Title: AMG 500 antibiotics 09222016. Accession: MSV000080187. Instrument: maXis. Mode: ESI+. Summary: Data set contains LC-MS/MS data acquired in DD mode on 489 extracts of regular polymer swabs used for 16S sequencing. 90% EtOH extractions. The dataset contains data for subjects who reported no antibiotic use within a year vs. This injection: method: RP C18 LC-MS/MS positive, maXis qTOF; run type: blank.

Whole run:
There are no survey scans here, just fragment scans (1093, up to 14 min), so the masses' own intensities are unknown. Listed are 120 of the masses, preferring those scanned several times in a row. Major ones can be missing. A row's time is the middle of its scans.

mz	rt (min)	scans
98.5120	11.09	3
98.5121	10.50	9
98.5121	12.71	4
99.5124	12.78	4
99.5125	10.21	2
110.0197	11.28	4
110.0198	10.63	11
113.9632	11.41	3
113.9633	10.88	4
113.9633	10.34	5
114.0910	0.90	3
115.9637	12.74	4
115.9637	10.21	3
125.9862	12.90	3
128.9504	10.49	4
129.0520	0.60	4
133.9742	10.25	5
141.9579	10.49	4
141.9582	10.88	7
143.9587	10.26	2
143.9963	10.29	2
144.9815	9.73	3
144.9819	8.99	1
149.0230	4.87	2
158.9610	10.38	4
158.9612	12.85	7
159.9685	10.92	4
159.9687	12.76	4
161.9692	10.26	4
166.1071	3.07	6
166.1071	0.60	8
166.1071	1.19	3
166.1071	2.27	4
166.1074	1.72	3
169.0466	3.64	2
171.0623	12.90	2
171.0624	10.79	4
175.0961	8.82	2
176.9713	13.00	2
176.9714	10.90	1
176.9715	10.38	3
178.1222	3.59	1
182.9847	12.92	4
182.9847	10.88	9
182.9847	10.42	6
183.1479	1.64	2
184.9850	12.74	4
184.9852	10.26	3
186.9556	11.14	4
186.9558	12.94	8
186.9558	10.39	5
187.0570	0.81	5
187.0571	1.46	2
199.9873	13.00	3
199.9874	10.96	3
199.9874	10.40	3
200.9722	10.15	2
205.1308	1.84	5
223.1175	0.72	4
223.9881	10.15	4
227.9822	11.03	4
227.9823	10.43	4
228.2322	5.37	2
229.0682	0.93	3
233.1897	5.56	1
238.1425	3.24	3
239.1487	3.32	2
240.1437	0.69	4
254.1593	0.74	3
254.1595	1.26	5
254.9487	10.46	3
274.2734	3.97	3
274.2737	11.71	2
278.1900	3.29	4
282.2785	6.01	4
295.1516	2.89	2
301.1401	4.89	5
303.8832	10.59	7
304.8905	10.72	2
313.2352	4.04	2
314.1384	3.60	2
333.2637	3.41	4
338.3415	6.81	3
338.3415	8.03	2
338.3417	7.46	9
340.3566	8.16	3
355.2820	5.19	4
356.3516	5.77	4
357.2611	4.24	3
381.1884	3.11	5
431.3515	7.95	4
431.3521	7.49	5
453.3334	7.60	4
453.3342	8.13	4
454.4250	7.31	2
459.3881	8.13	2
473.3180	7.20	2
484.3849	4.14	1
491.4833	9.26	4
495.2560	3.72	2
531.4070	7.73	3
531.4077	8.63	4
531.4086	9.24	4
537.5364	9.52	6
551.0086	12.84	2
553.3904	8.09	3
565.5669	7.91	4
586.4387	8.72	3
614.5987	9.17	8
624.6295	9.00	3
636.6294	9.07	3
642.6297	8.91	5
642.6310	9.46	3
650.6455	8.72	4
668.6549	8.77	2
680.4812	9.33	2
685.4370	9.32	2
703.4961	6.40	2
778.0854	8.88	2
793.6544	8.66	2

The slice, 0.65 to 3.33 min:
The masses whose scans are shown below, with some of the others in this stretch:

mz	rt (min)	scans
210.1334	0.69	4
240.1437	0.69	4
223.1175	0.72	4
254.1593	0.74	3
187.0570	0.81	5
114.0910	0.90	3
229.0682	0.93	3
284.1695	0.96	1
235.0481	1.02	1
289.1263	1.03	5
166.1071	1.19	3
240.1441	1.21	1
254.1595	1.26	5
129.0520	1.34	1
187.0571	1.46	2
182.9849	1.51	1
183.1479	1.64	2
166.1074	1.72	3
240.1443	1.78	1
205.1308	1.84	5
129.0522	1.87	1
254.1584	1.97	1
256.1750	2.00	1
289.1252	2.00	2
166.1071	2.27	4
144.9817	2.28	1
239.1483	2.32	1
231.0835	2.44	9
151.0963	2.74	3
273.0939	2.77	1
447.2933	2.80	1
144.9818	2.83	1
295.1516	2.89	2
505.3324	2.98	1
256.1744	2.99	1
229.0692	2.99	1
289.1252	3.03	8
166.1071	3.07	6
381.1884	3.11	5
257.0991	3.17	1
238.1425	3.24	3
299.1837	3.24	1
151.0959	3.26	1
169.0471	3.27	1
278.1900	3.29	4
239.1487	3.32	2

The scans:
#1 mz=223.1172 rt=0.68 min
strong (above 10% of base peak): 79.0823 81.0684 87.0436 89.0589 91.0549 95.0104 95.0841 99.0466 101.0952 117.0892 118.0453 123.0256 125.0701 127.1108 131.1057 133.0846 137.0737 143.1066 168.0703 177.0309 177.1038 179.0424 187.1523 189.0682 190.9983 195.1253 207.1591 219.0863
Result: Tentative composition C9H19O6+.

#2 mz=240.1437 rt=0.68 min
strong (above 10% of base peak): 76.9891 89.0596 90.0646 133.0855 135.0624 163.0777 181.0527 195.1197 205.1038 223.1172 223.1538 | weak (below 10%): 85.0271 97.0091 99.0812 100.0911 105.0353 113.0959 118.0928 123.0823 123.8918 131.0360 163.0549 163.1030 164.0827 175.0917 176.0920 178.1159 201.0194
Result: Composition C9H22NO6+; not identified further. This scan alone may not settle the call.

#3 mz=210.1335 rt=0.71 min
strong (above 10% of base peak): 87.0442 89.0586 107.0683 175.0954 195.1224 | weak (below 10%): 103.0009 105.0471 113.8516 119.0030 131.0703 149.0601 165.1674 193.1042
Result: Ion C8H20NO5+, likely [M+NH4]+ of C8H16O5; structure open. Confidence 0.97.
Annotated peaks: 87.0442 = C4H7O2+; 89.0586 = C4H9O2+; 131.0703 = C6H11O3+; 175.0954 = C8H15O4+ (loss of H2O + NH3)
Structure candidates for C8H16O5 [M+NH4]+, most likely first: 2-[2-[2-(2-hydroxyethoxy)ethoxy]ethoxy]acetaldehyde, O=CCOCCOCCOCCO: 8%; 1,4,7,10-tetraoxacyclododecan-2-ol, OC1COCCOCCOCCO1: 6%; 2-[2-(2-hydroxyethoxy)ethoxy]ethyl acetate, CC(=O)OCCOCCOCCO: 5%; other: 81%

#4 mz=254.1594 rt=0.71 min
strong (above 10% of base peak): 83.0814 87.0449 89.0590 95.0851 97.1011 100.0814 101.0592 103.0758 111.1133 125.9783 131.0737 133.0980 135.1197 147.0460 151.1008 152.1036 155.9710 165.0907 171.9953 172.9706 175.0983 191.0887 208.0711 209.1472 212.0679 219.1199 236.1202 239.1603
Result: Tentative composition C10H24NO6+. This scan alone may not settle the call.

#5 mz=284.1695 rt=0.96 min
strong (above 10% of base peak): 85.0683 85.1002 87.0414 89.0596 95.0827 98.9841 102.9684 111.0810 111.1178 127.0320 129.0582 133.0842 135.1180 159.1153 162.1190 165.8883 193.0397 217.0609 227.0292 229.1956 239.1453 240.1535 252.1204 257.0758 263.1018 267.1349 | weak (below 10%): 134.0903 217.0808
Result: Small ions: 111.0810 C7H11O+, 89.0596 C4H9O2+, 85.1002 C6H13+. Often a marker: 89.0596 (polyethylene glycol unit); isomers are possible.

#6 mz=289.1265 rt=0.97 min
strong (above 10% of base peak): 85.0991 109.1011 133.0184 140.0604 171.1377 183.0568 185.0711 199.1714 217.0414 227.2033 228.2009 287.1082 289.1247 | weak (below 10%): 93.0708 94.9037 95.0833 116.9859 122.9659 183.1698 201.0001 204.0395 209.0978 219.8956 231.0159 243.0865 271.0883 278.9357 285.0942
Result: Small ions: 109.1011 C8H13+, 93.0708 C7H9+.

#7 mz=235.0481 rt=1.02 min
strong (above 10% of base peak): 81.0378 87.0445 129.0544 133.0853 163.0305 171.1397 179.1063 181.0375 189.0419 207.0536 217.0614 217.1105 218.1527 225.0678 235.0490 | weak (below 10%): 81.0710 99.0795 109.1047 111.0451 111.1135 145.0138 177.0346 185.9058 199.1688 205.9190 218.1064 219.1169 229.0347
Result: Neutral losses: CO to 207.0536, CH2O2 to 189.0419. Small ions: 87.0445 C4H7O2+.

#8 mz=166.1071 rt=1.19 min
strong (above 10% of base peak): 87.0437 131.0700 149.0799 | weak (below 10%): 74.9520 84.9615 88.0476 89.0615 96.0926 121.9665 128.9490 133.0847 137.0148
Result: Ion C6H16NO4+, likely [M+NH4]+ of C6H12O4; structure open. Confidence 0.98.
Annotated peaks: 87.0437 = C4H7O2+; 131.0700 = C6H11O3+ (loss of H2O + NH3); 149.0799 = C6H13O4+ (loss of NH3)
Structure candidates for C6H12O4 [M+NH4]+, most likely first: 2-[2-(2-hydroxyethoxy)ethoxy]acetaldehyde, O=CCOCCOCCO: 40%; C=C(OCCO)OCCO (in silico): 5%; 2-(2-hydroxyethoxy)ethyl acetate, CC(=O)OCCOCCO: 3%; other: 52%

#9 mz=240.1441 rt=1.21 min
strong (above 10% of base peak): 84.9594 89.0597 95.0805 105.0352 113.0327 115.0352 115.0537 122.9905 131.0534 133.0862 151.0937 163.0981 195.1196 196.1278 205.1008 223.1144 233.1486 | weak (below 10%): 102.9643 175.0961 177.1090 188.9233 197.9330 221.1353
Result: Tentative composition C9H22NO6+. The call may need more than this one scan. Much of the strong signal is not assigned to this ion.

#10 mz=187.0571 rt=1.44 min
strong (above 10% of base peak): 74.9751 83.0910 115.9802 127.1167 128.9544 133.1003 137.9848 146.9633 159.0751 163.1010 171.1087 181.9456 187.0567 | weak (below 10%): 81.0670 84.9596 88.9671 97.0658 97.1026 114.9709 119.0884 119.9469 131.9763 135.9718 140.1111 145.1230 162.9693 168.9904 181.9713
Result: No confident match or formula.

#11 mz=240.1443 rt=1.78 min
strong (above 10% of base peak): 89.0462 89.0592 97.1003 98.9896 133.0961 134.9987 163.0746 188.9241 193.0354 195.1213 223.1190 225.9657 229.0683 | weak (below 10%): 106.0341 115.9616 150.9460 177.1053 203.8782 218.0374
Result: Tentative composition C9H22NO6+. The call may need more than this one scan. Confidence 0.57.
Annotated peaks: 89.0592 = C4H9O2+; 97.1003 = C7H13+; 195.1213 = C8H19O5+ (loss of CH3NO)
Structure candidates for C9H18O6 [M+NH4]+, most likely first: 2-[2-[2-(2-hydroxyethoxy)ethoxy]ethoxy]ethyl formate, O=COCCOCCOCCOCCO: 33%; other: 67%

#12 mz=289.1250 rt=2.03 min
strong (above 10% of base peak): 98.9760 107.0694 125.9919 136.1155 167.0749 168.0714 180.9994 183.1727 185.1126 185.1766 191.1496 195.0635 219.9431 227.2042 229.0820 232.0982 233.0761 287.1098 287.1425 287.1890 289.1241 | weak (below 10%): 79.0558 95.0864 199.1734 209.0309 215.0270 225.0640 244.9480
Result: Small ions: 107.0694 C4H11O3+, 95.0864 C7H11+.

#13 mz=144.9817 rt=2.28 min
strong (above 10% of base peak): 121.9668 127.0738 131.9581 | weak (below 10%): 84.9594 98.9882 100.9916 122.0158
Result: Likely inorganic or metal-containing ion. Confidence 0.80.

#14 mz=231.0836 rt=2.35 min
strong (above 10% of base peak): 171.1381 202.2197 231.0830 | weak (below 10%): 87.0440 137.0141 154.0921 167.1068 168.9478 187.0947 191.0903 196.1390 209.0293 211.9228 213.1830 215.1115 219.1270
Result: Neutral losses: CO2 to 187.0947. Small ions: 87.0440 C4H7O2+.

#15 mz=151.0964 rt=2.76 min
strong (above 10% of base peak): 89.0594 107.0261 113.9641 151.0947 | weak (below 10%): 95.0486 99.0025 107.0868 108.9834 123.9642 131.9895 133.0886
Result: Ion C6H15O4+, likely [M+H]+ of C6H14O4; structure open. Confidence 0.98. Class: Organooxygen compounds.
Annotated peaks: 89.0594 = C4H9O2+ (loss of C2H6O2); 151.0947 = C6H15O4+ (precursor)
Structure candidates for C6H14O4 [M+H]+, most likely first: Triethylene glycol, OCCOCCOCCO: 49%; 1,2-bis(methoxymethoxy)ethane, COCOCCOCOC: 4%; other: 47%

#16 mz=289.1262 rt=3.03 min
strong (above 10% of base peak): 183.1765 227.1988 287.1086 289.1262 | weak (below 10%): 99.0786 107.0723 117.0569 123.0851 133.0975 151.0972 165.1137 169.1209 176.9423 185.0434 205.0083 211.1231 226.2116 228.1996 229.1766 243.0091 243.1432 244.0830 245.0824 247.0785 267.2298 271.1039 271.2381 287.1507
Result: Neutral losses: C3H6 to 247.0785.

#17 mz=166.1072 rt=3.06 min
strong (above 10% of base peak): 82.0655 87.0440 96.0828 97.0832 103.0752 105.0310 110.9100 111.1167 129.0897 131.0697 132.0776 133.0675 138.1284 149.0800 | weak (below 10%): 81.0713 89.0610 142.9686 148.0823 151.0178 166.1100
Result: Composition C6H16NO4+; not identified further. Confidence 1.00.
Annotated peaks: 87.0440 = C4H7O2+; 103.0752 = C5H11O2+ (loss of CH5NO2); 131.0697 = C6H11O3+ (loss of H2O + NH3); 149.0800 = C6H13O4+ (loss of NH3)

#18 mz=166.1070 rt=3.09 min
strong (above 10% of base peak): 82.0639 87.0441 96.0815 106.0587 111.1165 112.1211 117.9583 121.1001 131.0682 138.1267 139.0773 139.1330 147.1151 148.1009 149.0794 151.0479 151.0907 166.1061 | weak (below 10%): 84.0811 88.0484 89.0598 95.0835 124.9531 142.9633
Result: Composition C6H16NO4+; not identified further. This scan alone may not settle the call.

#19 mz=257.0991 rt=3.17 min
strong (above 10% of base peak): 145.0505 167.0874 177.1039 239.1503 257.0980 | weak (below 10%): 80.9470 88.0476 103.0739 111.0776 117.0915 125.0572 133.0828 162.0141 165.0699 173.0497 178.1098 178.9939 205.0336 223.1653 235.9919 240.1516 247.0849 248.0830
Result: Neutral losses: C5H8O4 to 125.0572. Small ions: 117.0915 C6H13O2+.

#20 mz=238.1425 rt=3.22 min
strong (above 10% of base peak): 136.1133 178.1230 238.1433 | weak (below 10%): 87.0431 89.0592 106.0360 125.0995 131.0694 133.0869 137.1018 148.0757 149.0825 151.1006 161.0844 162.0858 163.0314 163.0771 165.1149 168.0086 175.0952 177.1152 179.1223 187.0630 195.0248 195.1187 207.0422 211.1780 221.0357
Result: Ion C13H20NO3+, likely [M+H]+ of C13H19NO3; structure open. This scan alone may not settle the call. Confidence 0.79.
Annotated peaks: 87.0431 = C4H7O2+; 131.0694 = C6H11O3+; 148.0757 = C9H10NO+ (loss of C4H10O2); 178.1230 = C11H16NO+ (loss of C2H4O2); 238.1433 = C13H20NO3+ (precursor)

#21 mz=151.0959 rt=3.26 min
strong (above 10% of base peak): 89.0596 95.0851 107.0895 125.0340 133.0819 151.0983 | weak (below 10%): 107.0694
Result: Composition C6H15O4+; not identified further. Possibly formed in the source. Confidence 0.91.
Annotated peaks: 89.0596 = C4H9O2+ (loss of C2H6O2); 107.0694 = C4H11O3+ (loss of C2H4O)

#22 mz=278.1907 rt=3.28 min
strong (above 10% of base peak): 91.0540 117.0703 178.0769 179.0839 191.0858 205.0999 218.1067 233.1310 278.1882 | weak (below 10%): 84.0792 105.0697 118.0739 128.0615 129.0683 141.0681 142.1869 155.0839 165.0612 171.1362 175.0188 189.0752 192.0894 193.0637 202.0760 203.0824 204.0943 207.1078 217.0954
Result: Composition C20H24N+; not identified further. Confidence 1.00. Class: Dibenzocycloheptenes.
Annotated peaks: 91.0540 = C7H7+; 105.0697 = C8H9+; 117.0703 = C9H9+; 178.0769 = C14H10+•; 191.0858 = C15H11+ (loss of C5H13N); 204.0943 = C16H12+•; 205.0999 = C16H13+ (loss of C4H11N); 233.1310 = C18H17+ (loss of C2H7N); 278.1882 = C20H24N+ (precursor)

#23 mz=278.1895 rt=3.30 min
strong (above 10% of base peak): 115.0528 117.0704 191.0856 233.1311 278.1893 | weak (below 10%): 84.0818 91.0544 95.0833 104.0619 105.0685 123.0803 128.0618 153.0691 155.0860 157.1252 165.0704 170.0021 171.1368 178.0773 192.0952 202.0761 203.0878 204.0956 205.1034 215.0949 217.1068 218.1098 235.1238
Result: Composition C20H24N+; not identified further. Confidence 1.00. Class: Dibenzocycloheptenes.
Annotated peaks: 84.0818 = C5H10N+; 91.0544 = C7H7+; 117.0704 = C9H9+; 153.0691 = C12H9+; 155.0860 = C12H11+; 165.0704 = C13H9+; 178.0773 = C14H10+•; 191.0856 = C15H11+ (loss of C5H13N); 218.1098 = C17H14+•; 233.1311 = C18H17+ (loss of C2H7N); 278.1893 = C20H24N+ (precursor)

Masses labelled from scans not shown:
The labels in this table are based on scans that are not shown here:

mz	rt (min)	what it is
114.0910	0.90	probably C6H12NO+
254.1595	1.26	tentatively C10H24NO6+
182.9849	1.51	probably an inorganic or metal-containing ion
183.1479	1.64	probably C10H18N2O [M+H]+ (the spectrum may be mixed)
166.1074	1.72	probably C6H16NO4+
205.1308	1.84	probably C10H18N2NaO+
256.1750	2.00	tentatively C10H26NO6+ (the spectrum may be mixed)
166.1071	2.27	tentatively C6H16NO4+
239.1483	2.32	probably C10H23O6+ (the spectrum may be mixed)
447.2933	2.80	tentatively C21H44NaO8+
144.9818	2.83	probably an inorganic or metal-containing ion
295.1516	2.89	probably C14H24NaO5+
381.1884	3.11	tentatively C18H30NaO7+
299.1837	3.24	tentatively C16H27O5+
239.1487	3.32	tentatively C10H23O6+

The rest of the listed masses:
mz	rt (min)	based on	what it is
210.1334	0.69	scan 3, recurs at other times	probably C8H16O5 [M+NH4]+ (perhaps background, or a peak's tail)
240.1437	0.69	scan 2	probably C9H22NO6+
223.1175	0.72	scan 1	tentatively C9H19O6+
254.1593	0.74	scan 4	tentatively C10H24NO6+
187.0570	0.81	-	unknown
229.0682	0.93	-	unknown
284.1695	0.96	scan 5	unknown
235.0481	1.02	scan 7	unknown
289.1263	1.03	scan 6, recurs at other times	unknown (perhaps background, or a peak's tail)
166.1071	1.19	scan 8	probably C6H12O4 [M+NH4]+
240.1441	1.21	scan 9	tentatively C9H22NO6+ (the spectrum may be mixed)
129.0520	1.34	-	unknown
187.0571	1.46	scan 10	unknown
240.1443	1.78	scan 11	tentatively C9H22NO6+
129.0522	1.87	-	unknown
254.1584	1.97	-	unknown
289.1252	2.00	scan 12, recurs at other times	unknown (perhaps background, or a peak's tail)
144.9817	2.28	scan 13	probably an inorganic or metal-containing ion
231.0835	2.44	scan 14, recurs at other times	unknown (perhaps background, or a peak's tail)
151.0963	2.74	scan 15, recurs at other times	probably C6H14O4 [M+H]+ (perhaps background, or a peak's tail)
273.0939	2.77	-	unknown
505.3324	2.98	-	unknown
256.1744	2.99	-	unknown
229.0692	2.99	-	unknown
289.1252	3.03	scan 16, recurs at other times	unknown (perhaps background, or a peak's tail)
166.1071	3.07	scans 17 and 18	C6H16NO4+
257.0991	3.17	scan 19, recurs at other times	unknown (perhaps background, or a peak's tail)
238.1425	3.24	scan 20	probably C13H19NO3 [M+H]+
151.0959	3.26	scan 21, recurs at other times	probably C6H15O4+ (perhaps background, or a peak's tail)
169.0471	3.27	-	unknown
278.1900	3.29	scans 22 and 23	C20H24N+